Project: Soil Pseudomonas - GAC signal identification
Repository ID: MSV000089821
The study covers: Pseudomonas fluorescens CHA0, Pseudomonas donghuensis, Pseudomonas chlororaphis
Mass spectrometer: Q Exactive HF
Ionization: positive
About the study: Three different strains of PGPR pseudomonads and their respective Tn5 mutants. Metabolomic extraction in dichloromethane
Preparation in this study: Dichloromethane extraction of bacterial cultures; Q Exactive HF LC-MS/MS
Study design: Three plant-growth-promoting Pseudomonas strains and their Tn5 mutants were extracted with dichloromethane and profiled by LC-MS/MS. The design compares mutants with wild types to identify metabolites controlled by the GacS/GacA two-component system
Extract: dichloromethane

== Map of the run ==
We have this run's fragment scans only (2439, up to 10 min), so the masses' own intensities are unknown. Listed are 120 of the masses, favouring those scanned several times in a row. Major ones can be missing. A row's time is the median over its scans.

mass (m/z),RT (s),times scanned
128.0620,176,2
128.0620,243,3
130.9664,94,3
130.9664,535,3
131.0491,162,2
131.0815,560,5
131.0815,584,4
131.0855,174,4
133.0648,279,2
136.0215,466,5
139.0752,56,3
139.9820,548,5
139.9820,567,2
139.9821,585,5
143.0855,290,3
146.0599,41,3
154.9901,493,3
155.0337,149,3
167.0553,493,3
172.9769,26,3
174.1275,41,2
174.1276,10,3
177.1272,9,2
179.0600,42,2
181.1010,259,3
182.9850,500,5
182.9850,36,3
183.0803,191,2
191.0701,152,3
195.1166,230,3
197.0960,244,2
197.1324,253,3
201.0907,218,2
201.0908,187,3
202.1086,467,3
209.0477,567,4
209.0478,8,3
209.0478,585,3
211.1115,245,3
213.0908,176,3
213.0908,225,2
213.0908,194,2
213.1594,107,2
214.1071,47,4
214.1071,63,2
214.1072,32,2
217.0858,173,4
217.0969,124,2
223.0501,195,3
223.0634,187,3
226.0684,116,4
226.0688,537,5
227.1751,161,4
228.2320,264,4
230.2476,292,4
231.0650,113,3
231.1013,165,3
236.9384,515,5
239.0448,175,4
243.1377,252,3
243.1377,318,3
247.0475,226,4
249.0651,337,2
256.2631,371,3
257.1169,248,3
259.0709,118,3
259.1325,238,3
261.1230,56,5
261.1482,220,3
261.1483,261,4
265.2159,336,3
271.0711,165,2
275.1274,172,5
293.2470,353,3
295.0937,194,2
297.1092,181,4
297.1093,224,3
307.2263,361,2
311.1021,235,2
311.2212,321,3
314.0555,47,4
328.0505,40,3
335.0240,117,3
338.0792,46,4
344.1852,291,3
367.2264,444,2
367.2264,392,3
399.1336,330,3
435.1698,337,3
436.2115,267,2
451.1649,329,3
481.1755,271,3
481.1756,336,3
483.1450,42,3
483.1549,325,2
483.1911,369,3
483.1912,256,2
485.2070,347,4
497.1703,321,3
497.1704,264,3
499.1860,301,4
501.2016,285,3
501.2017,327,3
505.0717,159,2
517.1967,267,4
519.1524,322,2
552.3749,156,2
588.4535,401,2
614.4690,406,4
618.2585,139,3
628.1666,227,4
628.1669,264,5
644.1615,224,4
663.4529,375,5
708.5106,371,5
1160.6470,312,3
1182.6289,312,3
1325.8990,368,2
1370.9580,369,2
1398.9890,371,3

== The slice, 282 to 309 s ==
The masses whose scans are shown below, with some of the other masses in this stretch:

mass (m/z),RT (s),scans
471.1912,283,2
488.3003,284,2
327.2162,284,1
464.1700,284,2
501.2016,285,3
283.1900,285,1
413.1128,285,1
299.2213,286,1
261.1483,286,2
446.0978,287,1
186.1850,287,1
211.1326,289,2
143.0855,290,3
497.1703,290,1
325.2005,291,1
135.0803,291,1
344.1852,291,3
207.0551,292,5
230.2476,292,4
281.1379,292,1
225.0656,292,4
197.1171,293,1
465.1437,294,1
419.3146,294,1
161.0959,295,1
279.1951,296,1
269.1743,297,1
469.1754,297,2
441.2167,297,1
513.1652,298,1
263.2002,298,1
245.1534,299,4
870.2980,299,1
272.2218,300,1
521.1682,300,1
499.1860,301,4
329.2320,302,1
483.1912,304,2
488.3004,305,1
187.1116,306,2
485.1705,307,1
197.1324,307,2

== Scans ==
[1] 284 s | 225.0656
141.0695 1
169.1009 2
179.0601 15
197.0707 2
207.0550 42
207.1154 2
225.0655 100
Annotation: Likely phenazine-1-carboxylic acid, O=C(O)c1cccc2nc3ccccc3nc12 (C13H8N2O2, [M+H]+). Estimated probability 0.89. Class: Diazanaphthalenes.
Ranked candidates for C13H8N2O2 [M+H]+: phenazine-1-carboxylic acid, O=C(O)c1cccc2nc3ccccc3nc12, p=0.89; something else, p=0.11
Peak formulas, by exact mass: 179.0601 C12H7N2+ (loss of CH2O2); 207.0550 C13H7N2O+ (loss of H2O); 225.0655 C13H9N2O2+ (precursor)

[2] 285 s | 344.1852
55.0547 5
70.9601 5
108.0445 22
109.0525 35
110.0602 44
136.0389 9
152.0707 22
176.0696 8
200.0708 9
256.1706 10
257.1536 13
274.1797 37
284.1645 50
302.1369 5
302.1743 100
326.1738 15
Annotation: Composition C20H26NO4+; not identified further. Estimated probability 1.00.
Peak formulas, by exact mass: 55.0547 C4H7+; 108.0445 C6H6NO+; 109.0525 C6H7NO+•; 110.0602 C6H8NO+; 136.0389 C7H6NO2+; 152.0707 C8H10NO2+; 200.0708 C12H10NO2+; 256.1706 C17H22NO+ (loss of C3H4O3); 257.1536 C17H21O2+ (loss of C3H5NO2); 274.1797 C17H24NO2+ (loss of C3H2O2); 284.1645 C18H22NO2+ (loss of C2H4O2)

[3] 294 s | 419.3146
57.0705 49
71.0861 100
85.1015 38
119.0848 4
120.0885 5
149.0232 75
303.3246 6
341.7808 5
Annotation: Ion C26H43O4+, likely [M+H]+ of C26H42O4; structure open. Estimated probability 0.97. Class: Benzene and substituted derivatives.
Peak formulas, by exact mass: 57.0705 C4H9+; 71.0861 C5H11+; 85.1015 C6H13+; 119.0848 C9H11+; 149.0232 C8H5O3+

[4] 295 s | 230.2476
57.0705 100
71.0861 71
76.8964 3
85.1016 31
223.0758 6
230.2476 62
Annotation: Composition C14H32NO+; not identified further. Estimated probability 1.00.
Peak formulas, by exact mass: 57.0705 C4H9+; 71.0861 C5H11+; 85.1016 C6H13+; 230.2476 C14H32NO+ (precursor)

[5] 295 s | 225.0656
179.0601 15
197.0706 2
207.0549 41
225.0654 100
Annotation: Composition C13H9N2O2+; not identified further. Estimated probability 1.00. Class: Diazanaphthalenes.
Peak formulas, by exact mass: 179.0601 C12H7N2+ (loss of CH2O2); 207.0549 C13H7N2O+ (loss of H2O); 225.0654 C13H9N2O2+ (precursor)

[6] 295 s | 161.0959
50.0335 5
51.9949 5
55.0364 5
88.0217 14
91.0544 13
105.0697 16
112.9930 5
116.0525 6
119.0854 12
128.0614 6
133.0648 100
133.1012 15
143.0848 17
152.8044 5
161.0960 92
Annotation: Composition C11H13O+; not identified further. Estimated probability 1.00.
Ranked candidates for C11H14O2 [M+H-H2O]+: 3-(4-ethylphenyl)propanoic Acid, CCc1ccc(CCC(=O)O)cc1, p=0.11; Ethyl 3-phenylpropionate, CCOC(=O)CCc1ccccc1, p=0.06; something else, p=0.83
Peak formulas, by exact mass: 91.0544 C7H7+ (loss of C4H6O); 105.0697 C8H9+ (loss of C3H4O); 119.0854 C9H11+ (loss of C2H2O); 133.0648 C9H9O+ (loss of C2H4); 133.1012 C10H13+ (loss of CO); 143.0848 C11H11+ (loss of H2O); 161.0960 C11H13O+ (precursor)

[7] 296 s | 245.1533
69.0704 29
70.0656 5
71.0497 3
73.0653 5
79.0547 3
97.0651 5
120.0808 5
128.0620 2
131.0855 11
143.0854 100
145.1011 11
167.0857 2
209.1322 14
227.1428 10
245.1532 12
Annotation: Composition C16H21O2+; not identified further. Estimated probability 0.99.
Peak formulas, by exact mass: 69.0704 C5H9+; 73.0653 C4H9O+; 97.0651 C6H9O+; 131.0855 C10H11+; 143.0854 C11H11+; 145.1011 C11H13+; 209.1322 C16H17+ (loss of 2 H2O); 227.1428 C16H19O+ (loss of H2O); 245.1532 C16H21O2+ (precursor)

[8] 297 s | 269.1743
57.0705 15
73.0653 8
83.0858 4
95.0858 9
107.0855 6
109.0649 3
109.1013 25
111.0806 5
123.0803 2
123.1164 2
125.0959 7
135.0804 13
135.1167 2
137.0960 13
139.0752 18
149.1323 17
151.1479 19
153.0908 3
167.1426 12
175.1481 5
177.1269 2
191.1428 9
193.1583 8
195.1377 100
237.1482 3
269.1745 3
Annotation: Ion C15H25O4+, likely [M+H]+ of C15H24O4; structure open. Estimated probability 0.91.
Peak formulas, by exact mass: 57.0705 C4H9+; 73.0653 C4H9O+; 83.0858 C6H11+; 95.0858 C7H11+; 107.0855 C8H11+; 109.1013 C8H13+; 111.0806 C7H11O+; 125.0959 C8H13O+; 135.0804 C9H11O+; 137.0960 C9H13O+; 139.0752 C8H11O2+; 149.1323 C11H17+; 151.1479 C11H19+; 167.1426 C11H19O+; 175.1481 C13H19+ (loss of C2H6O4); 191.1428 C13H19O+ (loss of C2H6O3); 193.1583 C13H21O+ (loss of C2H4O3); 195.1377 C12H19O2+ (loss of C3H6O2); 269.1745 C15H25O4+ (precursor)

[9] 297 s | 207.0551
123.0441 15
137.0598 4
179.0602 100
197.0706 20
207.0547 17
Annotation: phenazine-1-carboxylic acid, O=C(O)c1cccc2nc3ccccc3nc12; C13H8N2O2, [M+H-H2O]+. No standard was run. Estimated probability 0.95.
Ranked candidates for C13H8N2O2 [M+H-H2O]+: phenazine-1-carboxylic acid, O=C(O)c1cccc2nc3ccccc3nc12, p=0.95; something else, p=0.05
Peak formulas, by exact mass: 179.0602 C12H7N2+ (loss of CO); 207.0547 C13H7N2O+ (precursor)

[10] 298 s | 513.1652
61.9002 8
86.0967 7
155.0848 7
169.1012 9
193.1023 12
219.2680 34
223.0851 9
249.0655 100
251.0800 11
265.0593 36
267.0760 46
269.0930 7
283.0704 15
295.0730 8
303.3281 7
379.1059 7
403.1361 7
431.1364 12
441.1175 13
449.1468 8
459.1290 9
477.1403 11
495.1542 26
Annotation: Ion formula probably C29H25N2O7+. This ion alone may not settle the call. Estimated probability 0.82.
Peak formulas, by exact mass: 86.0967 C5H12N+; 155.0848 C12H11+; 169.1012 C13H13+; 193.1023 C15H13+; 249.0655 C15H9N2O2+; 251.0800 C12H13NO5+•; 265.0593 C12H11NO6+•; 267.0760 C15H11N2O3+; 269.0930 C15H13N2O3+; 431.1364 C25H21NO6+•; 495.1542 C29H23N2O6+ (loss of H2O)

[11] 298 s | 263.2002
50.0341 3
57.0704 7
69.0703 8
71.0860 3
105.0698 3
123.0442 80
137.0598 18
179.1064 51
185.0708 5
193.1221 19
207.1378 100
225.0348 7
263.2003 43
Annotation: Composition C17H27O2+; not identified further. Estimated probability 1.00.
Peak formulas, by exact mass: 57.0704 C4H9+; 69.0703 C5H9+; 123.0442 C7H7O2+; 137.0598 C8H9O2+; 179.1064 C11H15O2+ (loss of C6H12); 193.1221 C12H17O2+ (loss of C5H10); 207.1378 C13H19O2+ (loss of C4H8); 263.2003 C17H27O2+ (precursor)

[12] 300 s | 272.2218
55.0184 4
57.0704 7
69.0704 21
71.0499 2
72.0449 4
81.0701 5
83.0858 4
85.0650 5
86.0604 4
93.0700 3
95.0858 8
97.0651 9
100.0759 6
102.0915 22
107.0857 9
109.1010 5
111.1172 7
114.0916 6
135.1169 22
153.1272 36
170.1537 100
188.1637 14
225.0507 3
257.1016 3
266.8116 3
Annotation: Composition C15H30NO3+; not identified further. Estimated probability 1.00.
Peak formulas, by exact mass: 55.0184 C3H3O+; 57.0704 C4H9+; 69.0704 C5H9+; 81.0701 C6H9+; 85.0650 C5H9O+; 95.0858 C7H11+; 97.0651 C6H9O+; 107.0857 C8H11+; 109.1010 C8H13+; 111.1172 C8H15+; 135.1169 C10H15+; 153.1272 C10H17O+; 170.1537 C10H20NO+; 188.1637 C10H22NO2+ (loss of C5H8O)

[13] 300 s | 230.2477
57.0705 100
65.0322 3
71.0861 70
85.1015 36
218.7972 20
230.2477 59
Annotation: Composition C14H32NO+; not identified further. Estimated probability 1.00.
Peak formulas, by exact mass: 57.0705 C4H9+; 71.0861 C5H11+; 85.1015 C6H13+; 230.2477 C14H32NO+ (precursor)

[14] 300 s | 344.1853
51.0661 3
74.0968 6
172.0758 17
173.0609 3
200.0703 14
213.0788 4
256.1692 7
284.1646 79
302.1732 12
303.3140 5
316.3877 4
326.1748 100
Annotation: Composition C20H26NO4+; not identified further. Estimated probability 1.00.
Peak formulas, by exact mass: 74.0968 C4H12N+; 172.0758 C11H10NO+; 200.0703 C12H10NO2+; 256.1692 C17H22NO+ (loss of C3H4O3); 284.1646 C18H22NO2+ (loss of C2H4O2); 326.1748 C20H24NO3+ (loss of H2O)

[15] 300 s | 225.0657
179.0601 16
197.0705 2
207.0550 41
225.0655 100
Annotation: Likely phenazine-1-carboxylic acid, O=C(O)c1cccc2nc3ccccc3nc12 (C13H8N2O2, [M+H]+). Estimated probability 0.90. Class: Diazanaphthalenes.
Ranked candidates for C13H8N2O2 [M+H]+: phenazine-1-carboxylic acid, O=C(O)c1cccc2nc3ccccc3nc12, p=0.90; something else, p=0.10
Peak formulas, by exact mass: 179.0601 C12H7N2+ (loss of CH2O2); 197.0705 C12H9N2O+ (loss of CO); 207.0550 C13H7N2O+ (loss of H2O); 225.0655 C13H9N2O2+ (precursor)

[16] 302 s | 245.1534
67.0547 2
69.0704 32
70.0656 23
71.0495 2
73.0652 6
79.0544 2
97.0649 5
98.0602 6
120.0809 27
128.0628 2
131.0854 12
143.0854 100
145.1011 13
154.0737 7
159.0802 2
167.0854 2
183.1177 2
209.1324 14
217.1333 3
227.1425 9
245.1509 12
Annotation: Precursor loses 2 H2O to 209.1324. Small ions: 145.1011 C11H13+, 143.0854 C11H11+, 131.0854 C10H11+, 73.0652 C4H9O+, 70.0656 C4H8N+. Commonly read as 70.0656 (proline immonium), though other structures fit. No formula scored well. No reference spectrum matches.

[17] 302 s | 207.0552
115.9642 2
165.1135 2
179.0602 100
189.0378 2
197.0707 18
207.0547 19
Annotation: phenazine-1-carboxylic acid, O=C(O)c1cccc2nc3ccccc3nc12; C13H8N2O2, [M+H-H2O]+. No standard was run. Estimated probability 0.96.
Ranked candidates for C13H8N2O2 [M+H-H2O]+: phenazine-1-carboxylic acid, O=C(O)c1cccc2nc3ccccc3nc12, p=0.96; something else, p=0.04
Peak formulas, by exact mass: 179.0602 C12H7N2+ (loss of CO); 207.0547 C13H7N2O+ (precursor)

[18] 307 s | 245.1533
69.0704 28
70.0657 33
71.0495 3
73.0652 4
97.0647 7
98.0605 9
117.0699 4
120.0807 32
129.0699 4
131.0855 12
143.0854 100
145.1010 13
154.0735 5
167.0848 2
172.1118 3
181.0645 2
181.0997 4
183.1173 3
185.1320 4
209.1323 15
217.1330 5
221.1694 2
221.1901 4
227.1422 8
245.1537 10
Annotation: Precursor loses 2 H2O to 209.1323. Small ions: 145.1010 C11H13+, 143.0854 C11H11+, 131.0855 C10H11+, 97.0647 C6H9O+, 70.0657 C4H8N+, 69.0704 C5H9+. Commonly read as 70.0657 (proline immonium), though other structures fit. No formula scored well. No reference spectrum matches.

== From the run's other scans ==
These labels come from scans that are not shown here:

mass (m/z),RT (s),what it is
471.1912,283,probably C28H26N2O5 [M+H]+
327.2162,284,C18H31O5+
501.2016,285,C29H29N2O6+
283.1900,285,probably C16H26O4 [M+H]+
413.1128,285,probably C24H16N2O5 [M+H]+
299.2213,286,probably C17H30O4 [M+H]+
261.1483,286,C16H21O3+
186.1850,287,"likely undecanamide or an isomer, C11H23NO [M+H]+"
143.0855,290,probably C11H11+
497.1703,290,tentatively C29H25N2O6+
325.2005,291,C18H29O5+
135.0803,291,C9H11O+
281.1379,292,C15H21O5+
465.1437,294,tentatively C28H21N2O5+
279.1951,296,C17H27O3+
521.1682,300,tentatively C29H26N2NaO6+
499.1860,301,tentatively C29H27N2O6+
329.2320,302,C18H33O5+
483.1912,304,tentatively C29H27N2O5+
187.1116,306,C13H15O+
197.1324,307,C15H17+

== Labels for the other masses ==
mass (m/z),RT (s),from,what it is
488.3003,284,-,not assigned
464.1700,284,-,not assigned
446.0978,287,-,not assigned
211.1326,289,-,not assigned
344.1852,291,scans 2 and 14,C20H26NO4+
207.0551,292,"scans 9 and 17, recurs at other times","phenazine-1-carboxylic acid, C13H8N2O2 [M+H-H2O]+ (perhaps background, or a peak's tail)"
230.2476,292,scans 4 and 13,C14H32NO+
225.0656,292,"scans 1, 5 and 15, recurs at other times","likely phenazine-1-carboxylic acid, C13H8N2O2 [M+H]+ (perhaps background, or a peak's tail)"
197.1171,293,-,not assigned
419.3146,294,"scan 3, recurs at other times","probably C26H42O4 [M+H]+ (perhaps background, or a peak's tail)"
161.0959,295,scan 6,C11H13O+
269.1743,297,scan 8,probably C15H24O4 [M+H]+
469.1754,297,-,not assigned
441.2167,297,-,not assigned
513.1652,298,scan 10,tentatively C29H25N2O7+
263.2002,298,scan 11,C17H27O2+
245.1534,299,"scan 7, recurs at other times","C16H21O2+ (perhaps background, or a peak's tail)"
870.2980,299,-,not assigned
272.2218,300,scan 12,C15H30NO3+
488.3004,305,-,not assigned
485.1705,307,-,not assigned